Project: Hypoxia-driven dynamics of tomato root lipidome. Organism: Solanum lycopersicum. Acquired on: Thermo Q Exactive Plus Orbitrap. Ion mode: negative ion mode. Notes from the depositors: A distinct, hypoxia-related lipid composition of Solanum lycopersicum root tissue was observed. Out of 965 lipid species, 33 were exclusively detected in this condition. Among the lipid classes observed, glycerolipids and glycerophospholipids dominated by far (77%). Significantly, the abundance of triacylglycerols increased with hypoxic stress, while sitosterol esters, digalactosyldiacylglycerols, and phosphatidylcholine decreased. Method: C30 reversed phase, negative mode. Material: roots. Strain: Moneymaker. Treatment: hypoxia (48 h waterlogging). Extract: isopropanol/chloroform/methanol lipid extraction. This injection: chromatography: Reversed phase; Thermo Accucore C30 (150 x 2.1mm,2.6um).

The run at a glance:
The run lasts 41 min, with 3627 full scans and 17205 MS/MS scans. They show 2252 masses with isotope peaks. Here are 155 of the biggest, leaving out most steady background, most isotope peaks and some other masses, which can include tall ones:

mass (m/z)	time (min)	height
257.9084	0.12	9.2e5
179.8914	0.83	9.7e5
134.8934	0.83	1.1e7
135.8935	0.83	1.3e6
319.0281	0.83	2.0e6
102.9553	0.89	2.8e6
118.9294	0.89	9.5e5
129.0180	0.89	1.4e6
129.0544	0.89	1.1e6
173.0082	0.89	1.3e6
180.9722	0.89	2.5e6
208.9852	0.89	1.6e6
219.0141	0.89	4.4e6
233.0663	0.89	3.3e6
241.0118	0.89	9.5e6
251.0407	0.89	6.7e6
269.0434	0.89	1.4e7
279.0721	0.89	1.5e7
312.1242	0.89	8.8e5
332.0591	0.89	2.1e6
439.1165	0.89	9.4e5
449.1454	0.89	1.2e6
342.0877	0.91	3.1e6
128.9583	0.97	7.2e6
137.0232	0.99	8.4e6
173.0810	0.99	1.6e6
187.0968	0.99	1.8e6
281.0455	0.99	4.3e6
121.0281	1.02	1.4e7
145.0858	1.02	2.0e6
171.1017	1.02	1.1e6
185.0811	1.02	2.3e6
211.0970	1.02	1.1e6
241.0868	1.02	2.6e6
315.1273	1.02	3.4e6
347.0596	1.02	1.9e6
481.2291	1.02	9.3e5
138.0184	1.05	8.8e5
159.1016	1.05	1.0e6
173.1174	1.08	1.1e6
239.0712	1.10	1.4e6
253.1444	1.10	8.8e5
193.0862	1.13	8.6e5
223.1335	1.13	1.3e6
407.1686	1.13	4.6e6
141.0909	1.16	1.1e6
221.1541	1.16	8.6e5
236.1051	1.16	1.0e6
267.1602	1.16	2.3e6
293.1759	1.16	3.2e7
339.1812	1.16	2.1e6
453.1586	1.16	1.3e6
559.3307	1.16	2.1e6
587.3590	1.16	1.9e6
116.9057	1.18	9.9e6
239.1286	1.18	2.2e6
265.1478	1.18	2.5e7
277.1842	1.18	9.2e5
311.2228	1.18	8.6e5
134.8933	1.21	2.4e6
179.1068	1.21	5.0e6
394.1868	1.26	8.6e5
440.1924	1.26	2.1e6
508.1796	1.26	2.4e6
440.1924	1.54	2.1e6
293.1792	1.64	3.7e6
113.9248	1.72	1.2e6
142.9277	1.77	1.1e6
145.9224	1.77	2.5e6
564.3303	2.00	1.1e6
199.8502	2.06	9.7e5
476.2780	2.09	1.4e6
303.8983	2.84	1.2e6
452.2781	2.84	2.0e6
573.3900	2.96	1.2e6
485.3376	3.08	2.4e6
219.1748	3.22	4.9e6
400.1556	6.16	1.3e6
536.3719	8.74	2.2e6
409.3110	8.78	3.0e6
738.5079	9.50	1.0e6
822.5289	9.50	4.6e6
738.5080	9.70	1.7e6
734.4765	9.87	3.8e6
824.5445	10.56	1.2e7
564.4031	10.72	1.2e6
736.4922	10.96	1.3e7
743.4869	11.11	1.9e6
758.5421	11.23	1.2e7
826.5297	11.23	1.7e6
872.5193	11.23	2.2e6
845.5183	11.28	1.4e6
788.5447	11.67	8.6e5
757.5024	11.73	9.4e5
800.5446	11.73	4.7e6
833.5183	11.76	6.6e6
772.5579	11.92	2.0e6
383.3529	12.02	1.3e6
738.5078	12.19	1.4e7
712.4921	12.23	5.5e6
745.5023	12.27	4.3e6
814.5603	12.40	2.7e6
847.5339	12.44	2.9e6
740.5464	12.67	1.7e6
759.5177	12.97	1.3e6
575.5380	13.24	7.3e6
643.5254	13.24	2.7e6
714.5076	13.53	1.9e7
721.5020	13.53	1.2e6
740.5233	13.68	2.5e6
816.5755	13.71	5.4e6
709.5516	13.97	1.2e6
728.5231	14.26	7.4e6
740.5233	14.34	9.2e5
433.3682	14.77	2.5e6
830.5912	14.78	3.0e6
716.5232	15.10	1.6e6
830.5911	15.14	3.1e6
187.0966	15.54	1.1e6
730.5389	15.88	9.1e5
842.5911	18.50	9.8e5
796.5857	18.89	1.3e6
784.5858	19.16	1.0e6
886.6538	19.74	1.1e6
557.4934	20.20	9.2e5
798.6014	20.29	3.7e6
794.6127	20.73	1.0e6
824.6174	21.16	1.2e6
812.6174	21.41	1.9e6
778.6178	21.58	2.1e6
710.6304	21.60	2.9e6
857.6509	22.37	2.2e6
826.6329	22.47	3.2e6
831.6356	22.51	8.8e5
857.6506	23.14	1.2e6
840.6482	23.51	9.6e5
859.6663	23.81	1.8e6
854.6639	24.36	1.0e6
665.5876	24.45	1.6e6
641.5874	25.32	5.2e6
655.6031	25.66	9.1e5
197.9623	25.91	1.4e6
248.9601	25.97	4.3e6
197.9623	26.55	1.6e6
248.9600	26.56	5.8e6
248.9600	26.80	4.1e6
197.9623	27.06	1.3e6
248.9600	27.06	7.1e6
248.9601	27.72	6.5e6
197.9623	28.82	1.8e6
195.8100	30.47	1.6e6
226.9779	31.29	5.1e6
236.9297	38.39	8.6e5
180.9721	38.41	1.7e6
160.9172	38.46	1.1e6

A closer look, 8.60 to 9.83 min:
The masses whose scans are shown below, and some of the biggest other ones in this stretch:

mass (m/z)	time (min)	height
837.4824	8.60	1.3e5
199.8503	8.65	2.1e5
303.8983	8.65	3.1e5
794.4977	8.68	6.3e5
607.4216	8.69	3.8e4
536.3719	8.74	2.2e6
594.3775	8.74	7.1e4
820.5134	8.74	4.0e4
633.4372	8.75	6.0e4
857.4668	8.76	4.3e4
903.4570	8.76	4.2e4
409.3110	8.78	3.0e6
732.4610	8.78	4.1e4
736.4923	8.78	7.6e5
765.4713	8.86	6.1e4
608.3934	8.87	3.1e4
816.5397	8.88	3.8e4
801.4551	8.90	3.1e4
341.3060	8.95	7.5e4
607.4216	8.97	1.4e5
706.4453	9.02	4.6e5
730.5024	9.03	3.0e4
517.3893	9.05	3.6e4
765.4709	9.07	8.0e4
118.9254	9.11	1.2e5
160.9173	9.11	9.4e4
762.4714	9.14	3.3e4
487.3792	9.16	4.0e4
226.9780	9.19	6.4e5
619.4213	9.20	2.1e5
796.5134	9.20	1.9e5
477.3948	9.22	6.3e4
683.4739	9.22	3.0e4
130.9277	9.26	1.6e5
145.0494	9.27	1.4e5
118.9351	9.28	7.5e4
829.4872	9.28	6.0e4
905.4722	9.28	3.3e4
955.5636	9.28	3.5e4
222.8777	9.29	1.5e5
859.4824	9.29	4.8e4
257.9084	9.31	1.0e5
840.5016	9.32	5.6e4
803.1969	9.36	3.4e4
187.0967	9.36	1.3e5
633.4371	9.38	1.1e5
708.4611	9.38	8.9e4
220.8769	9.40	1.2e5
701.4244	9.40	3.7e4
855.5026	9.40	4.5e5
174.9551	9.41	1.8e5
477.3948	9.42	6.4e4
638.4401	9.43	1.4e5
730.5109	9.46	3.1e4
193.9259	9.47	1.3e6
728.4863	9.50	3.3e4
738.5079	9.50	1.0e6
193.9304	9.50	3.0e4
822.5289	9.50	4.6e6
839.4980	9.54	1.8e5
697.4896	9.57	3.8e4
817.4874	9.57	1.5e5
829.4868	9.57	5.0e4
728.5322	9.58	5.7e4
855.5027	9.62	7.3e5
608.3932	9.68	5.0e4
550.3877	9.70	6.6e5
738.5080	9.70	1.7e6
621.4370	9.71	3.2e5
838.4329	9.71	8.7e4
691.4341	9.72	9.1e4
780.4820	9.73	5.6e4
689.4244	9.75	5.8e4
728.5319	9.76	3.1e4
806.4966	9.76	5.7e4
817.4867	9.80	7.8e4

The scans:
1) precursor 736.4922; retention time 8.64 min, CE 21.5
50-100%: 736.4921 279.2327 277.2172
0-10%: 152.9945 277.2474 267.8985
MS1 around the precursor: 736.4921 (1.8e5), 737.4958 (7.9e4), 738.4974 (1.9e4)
Likely formula C41H72NO8P ([M-H]-, ion C41H71NO8P-).
Assigned peaks:
277.2172: C18H29O2-
279.2327: C18H31O2-
736.4921: precursor

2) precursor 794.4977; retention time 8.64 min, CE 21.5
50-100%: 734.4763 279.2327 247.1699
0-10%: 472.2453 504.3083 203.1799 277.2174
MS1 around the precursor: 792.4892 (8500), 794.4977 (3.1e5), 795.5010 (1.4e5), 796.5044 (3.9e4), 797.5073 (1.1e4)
The fragments point to phosphatidylcholine: PC 16:4_18:2, C42H72NO8P, [M+HCOO]-.
Assigned peaks:
203.1799: C15H23-
247.1699: C16H23O2-
277.2174: C18H29O2-
279.2327: C18H31O2-
472.2453: C23H39NO7P-
504.3083: C25H47NO7P-
734.4763: C41H69NO8P-

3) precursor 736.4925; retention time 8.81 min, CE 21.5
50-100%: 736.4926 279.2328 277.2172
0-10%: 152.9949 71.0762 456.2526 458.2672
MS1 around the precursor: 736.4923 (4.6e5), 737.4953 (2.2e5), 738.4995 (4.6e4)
Likely formula C41H72NO8P ([M-H]-, ion C41H71NO8P-). Likely class: Glycerophospholipids.
Assigned peaks:
152.9949: C3H6O5P-
277.2172: C18H29O2-
279.2328: C18H31O2-
456.2526: C23H39NO6P-
736.4926: precursor

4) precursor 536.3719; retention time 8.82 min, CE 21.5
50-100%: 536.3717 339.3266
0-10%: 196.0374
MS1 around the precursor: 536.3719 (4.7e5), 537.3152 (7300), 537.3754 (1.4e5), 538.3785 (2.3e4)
LPE 22:0, C27H56NO7P, [M-H]-; lysophosphatidylethanolamine by its class-specific fragments.
Assigned peaks:
196.0374: C5H11NO5P-
339.3266: C22H43O2-
536.3717: precursor

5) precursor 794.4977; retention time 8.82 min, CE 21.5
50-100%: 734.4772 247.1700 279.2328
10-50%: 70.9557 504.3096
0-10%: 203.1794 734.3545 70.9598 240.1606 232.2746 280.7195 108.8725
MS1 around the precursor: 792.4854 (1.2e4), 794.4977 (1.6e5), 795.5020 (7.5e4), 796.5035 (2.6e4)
PC 16:4_18:2, C42H72NO8P, [M+HCOO]-; phosphatidylcholine by its class-specific fragments.
Assigned peaks:
203.1794: C15H23-
247.1700: C16H23O2-
279.2328: C18H31O2-
504.3096: C25H47NO7P-
734.4772: C41H69NO8P-

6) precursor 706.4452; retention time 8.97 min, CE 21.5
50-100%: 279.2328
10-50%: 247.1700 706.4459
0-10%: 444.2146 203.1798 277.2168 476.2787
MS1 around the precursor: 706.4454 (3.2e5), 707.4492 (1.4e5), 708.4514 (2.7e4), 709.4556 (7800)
Lipid: PE 16:4_18:2 (C39H66NO8P, [M-H]-).
Assigned peaks:
203.1798: C15H23-
247.1700: C16H23O2-
279.2328: C18H31O2-
444.2146: C21H35NO7P-
706.4459: precursor

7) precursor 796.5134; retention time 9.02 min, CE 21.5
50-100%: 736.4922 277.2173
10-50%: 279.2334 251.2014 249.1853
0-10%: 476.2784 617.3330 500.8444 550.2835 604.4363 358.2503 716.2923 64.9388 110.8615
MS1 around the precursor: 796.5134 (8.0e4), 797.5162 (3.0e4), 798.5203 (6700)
Fragments are those of a phosphatidylcholine. Mass fits PC 34:5, C42H74NO8P, as [M+HCOO]-. Only the total of carbons and double bonds is known.
Assigned peaks:
249.1853: C16H25O2-
251.2014: C16H27O2-
277.2173: C18H29O2-
279.2334: C18H31O2-
358.2503: C19H37NO3P-
476.2784: C23H43NO7P-
736.4922: C41H71NO8P-

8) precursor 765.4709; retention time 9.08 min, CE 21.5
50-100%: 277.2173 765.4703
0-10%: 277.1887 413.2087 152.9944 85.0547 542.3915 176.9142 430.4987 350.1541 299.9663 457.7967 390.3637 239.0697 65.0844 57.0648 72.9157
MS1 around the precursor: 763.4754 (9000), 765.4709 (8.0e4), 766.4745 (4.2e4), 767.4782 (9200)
Level 3: PG 18:3_18:3 | C42H71O10P | [M-H]-. Double-bond positions are not determined.
Assigned peaks:
239.0697: C8H16O6P-
277.2173: C18H29O2-
413.2087: C21H34O6P-
765.4703: precursor

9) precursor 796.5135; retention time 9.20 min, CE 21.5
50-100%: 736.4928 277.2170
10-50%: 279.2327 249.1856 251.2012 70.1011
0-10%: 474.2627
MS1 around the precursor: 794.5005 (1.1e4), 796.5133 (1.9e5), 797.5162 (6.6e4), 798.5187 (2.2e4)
PC 34:5, C42H74NO8P, [M+HCOO]-; phosphatidylcholine by its class-specific fragments. Sum composition; the individual chains are not resolved.
Assigned peaks:
249.1856: C16H25O2-
251.2012: C16H27O2-
277.2170: C18H29O2-
279.2327: C18H31O2-
474.2627: C23H41NO7P-
736.4928: C41H71NO8P-

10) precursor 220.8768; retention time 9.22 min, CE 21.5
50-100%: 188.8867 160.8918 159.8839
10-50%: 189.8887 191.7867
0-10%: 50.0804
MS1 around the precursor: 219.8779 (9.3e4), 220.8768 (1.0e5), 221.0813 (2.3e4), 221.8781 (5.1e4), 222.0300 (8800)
Likely inorganic or metal-containing ion.

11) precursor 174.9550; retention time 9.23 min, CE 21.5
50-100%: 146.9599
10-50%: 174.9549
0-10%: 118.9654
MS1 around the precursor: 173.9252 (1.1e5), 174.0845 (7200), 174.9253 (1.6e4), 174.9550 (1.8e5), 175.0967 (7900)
Ion formula probably C4ClN2O4-.
Assigned peaks:
146.9599: C3ClN2O3-
174.9549: precursor
Possible structures for C4HClN2O4 [M-H]- (probability):
1-chloro-1,3-diazinane-2,4,5,6-tetrone, O=C1NC(=O)N(Cl)C(=O)C1=O: 0.28
not listed: 0.72

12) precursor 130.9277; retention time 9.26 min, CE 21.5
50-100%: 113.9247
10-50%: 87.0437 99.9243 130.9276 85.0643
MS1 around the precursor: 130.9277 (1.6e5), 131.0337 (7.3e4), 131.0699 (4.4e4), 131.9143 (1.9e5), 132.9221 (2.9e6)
Likely inorganic or metal-containing ion.

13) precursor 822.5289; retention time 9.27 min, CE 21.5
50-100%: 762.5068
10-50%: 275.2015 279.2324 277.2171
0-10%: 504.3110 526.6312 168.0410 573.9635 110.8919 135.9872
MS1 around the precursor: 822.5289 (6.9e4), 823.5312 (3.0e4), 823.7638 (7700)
Fragments are those of a phosphatidylcholine. Mass fits PC 36:6, C44H76NO8P, as [M+HCOO]-. Sum composition; the individual chains are not resolved.
Assigned peaks:
275.2015: C18H27O2-
277.2171: C18H29O2-
279.2324: C18H31O2-
762.5068: C43H73NO8P-

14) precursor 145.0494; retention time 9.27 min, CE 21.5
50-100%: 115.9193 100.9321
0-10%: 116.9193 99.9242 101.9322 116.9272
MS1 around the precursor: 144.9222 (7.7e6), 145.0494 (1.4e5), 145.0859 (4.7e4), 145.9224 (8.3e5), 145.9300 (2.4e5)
Likely inorganic or metal-containing ion. The spectrum may be mixed.

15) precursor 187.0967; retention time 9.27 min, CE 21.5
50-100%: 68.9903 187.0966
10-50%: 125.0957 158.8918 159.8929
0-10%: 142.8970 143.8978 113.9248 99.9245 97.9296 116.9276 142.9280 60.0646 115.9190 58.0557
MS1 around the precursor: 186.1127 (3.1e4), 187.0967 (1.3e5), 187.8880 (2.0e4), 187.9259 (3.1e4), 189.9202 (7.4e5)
Likely inorganic or metal-containing ion. A better scan would help confirm this.

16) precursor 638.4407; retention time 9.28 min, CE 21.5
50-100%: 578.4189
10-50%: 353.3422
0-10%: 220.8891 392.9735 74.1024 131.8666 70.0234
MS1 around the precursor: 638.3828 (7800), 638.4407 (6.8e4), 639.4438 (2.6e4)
Lipid: LPC 23:0 (C31H64NO7P, [M+HCOO]-).
Assigned peaks:
353.3422: C23H45O2-
578.4189: C30H61NO7P-

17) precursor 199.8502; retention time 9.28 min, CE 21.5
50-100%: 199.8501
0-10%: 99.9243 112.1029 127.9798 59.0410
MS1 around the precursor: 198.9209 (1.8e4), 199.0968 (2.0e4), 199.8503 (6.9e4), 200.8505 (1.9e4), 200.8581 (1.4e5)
Likely inorganic or metal-containing ion. A better scan would help confirm this.

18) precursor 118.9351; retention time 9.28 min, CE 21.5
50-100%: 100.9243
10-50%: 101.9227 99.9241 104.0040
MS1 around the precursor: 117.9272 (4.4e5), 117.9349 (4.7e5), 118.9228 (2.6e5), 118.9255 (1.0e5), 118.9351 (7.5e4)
Likely inorganic or metal-containing ion. A better scan would help confirm this. The spectrum may be mixed.

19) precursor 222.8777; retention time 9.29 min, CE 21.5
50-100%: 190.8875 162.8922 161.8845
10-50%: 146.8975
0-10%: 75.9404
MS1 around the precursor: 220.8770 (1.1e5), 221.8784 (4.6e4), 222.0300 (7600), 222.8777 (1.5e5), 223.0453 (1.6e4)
Likely inorganic or metal-containing ion.

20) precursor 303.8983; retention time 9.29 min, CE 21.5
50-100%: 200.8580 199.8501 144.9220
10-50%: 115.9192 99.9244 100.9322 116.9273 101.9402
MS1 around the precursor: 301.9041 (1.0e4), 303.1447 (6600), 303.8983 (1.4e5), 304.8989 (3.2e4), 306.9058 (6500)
Likely inorganic or metal-containing ion.

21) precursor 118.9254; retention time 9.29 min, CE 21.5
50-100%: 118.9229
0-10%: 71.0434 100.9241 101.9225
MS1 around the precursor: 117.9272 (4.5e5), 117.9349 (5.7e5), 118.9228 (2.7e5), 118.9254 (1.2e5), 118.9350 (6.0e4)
Likely inorganic or metal-containing ion. A better scan would help confirm this.

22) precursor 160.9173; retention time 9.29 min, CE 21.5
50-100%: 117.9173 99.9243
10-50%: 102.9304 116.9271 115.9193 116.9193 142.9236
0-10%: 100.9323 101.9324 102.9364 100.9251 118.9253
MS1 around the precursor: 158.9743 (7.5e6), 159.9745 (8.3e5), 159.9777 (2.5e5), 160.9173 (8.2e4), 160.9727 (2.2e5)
Likely inorganic or metal-containing ion. The spectrum may be mixed.

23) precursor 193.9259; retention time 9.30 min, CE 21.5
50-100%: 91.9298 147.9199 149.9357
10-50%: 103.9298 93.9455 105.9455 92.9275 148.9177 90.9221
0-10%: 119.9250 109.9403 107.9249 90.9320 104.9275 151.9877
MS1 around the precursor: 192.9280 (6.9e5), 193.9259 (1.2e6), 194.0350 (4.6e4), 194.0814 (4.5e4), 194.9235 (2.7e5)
Likely inorganic or metal-containing ion.

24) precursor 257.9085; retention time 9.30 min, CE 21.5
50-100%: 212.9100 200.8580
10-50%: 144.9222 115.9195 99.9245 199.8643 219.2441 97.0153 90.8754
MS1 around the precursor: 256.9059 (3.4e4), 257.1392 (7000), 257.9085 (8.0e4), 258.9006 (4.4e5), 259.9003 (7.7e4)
Likely inorganic or metal-containing ion.

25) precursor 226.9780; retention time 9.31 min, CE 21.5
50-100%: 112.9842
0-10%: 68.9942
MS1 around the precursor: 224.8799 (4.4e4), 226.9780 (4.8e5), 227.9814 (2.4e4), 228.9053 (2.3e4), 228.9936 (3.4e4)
Likely inorganic or metal-containing ion. A better scan would help confirm this.

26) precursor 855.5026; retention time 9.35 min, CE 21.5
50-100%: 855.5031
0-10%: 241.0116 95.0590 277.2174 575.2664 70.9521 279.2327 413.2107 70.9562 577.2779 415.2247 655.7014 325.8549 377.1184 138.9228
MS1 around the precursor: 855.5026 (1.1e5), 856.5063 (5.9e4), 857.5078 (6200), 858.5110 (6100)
phosphatidylinositol; PI 18:2_18:3; C45H77O13P; [M-H]-.
Assigned peaks:
241.0116: C6H10O8P-
277.2174: C18H29O2-
279.2327: C18H31O2-
377.1184: C26H17O3-
413.2107: C28H29O3-
415.2247: C21H36O6P-
577.2779: C27H46O11P-
855.5031: precursor

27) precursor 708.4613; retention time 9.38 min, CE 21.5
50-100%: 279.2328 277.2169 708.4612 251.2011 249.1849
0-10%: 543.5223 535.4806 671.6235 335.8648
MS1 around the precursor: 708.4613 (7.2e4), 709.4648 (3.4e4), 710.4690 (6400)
Likely formula C39H68NO8P ([M-H]-, ion C39H67NO8P-).
Assigned peaks:
249.1849: C16H25O2-
251.2011: C16H27O2-
277.2169: C18H29O2-
279.2328: C18H31O2-
708.4612: precursor

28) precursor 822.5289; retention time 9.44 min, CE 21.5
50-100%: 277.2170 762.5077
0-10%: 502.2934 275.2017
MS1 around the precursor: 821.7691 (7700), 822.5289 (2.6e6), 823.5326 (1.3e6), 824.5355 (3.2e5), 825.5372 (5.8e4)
phosphatidylcholine; PC 18:3_18:3; C44H76NO8P; [M+HCOO]-.
Assigned peaks:
277.2170: C18H29O2-
502.2934: C25H45NO7P-
762.5077: C43H73NO8P-

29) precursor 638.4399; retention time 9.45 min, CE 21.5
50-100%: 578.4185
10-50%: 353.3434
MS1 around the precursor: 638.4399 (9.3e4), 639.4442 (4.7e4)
Composition C32H65NO9P-; not identified further.
Assigned peaks:
578.4185: C30H61NO7P-

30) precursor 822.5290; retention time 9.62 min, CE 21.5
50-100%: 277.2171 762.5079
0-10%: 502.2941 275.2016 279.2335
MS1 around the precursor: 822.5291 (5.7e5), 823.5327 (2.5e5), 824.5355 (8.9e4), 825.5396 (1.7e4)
PC 18:3_18:3, C44H76NO8P, [M+HCOO]-; phosphatidylcholine by its class-specific fragments.
Assigned peaks:
275.2016: C18H27O2-
277.2171: C18H29O2-
502.2941: C25H45NO7P-
762.5079: C43H73NO8P-

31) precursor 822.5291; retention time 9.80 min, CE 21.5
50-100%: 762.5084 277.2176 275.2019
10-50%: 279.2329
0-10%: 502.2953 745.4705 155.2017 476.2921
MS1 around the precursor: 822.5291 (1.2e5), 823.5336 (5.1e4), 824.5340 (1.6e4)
Lipid: PC 36:6 (C44H76NO8P, [M+HCOO]-).
Assigned peaks:
275.2019: C18H27O2-
277.2176: C18H29O2-
279.2329: C18H31O2-
476.2921: C27H43NO4P-
762.5084: C43H73NO8P-

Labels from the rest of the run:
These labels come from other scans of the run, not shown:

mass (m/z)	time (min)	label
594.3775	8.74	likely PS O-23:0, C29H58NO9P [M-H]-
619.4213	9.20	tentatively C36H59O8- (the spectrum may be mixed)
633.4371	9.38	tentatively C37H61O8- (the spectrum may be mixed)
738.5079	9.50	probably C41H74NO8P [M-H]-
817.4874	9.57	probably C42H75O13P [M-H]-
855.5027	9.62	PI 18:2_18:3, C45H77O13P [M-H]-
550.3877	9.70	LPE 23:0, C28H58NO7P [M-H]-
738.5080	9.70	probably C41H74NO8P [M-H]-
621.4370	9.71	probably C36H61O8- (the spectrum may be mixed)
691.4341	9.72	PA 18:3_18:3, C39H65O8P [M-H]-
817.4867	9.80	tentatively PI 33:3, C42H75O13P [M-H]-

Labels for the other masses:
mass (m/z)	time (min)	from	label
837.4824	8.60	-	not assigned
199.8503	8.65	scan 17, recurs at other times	probably an inorganic or metal-containing ion (perhaps background, or a peak's tail)
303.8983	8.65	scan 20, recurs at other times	probably an inorganic or metal-containing ion (perhaps background, or a peak's tail)
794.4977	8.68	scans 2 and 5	PC 16:4_18:2, C42H72NO8P [M+HCOO]-
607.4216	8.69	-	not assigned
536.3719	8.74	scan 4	LPE 22:0, C27H56NO7P [M-H]-
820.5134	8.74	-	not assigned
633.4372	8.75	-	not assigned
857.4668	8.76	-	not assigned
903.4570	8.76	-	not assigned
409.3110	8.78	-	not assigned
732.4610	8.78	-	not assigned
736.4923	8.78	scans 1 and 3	probably C41H72NO8P [M-H]-
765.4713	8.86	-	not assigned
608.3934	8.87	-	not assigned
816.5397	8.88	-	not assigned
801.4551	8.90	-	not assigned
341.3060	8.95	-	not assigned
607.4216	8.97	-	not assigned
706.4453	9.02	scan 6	PE 16:4_18:2, C39H66NO8P [M-H]-
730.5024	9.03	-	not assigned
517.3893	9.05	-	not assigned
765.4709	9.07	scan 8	PG 18:3_18:3 or its isomer BMP, C42H71O10P [M-H]-
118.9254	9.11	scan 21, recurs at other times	probably an inorganic or metal-containing ion (perhaps background, or a peak's tail)
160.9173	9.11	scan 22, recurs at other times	probably an inorganic or metal-containing ion (perhaps background, or a peak's tail)
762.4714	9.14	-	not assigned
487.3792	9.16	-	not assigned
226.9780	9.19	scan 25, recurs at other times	probably an inorganic or metal-containing ion (perhaps background, or a peak's tail)
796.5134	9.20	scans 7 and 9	PC 34:5, C42H74NO8P [M+HCOO]-
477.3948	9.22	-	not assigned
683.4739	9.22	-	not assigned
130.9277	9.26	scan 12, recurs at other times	probably an inorganic or metal-containing ion (perhaps background, or a peak's tail)
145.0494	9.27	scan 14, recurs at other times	probably an inorganic or metal-containing ion (perhaps background, or a peak's tail)
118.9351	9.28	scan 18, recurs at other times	probably an inorganic or metal-containing ion (perhaps background, or a peak's tail)
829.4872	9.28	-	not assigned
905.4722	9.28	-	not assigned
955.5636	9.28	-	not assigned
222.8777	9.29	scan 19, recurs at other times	probably an inorganic or metal-containing ion (perhaps background, or a peak's tail)
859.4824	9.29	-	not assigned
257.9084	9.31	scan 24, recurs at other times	probably an inorganic or metal-containing ion (perhaps background, or a peak's tail)
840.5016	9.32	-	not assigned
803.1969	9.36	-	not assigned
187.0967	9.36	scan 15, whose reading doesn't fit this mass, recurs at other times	not assigned (perhaps background, or a peak's tail)
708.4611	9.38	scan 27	probably C39H68NO8P [M-H]-
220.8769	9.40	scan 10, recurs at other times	probably an inorganic or metal-containing ion (perhaps background, or a peak's tail)
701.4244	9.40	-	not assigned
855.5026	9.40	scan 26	PI 18:2_18:3, C45H77O13P [M-H]-
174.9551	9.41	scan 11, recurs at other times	tentatively C4ClN2O4- (perhaps background, or a peak's tail)
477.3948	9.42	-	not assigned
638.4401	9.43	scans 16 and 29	LPC 23:0, C31H64NO7P [M+HCOO]-
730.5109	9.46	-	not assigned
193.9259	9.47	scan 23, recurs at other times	probably an inorganic or metal-containing ion (perhaps background, or a peak's tail)
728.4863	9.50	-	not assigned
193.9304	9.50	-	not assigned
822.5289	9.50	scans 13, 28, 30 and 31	PC 36:6, C44H76NO8P [M+HCOO]-
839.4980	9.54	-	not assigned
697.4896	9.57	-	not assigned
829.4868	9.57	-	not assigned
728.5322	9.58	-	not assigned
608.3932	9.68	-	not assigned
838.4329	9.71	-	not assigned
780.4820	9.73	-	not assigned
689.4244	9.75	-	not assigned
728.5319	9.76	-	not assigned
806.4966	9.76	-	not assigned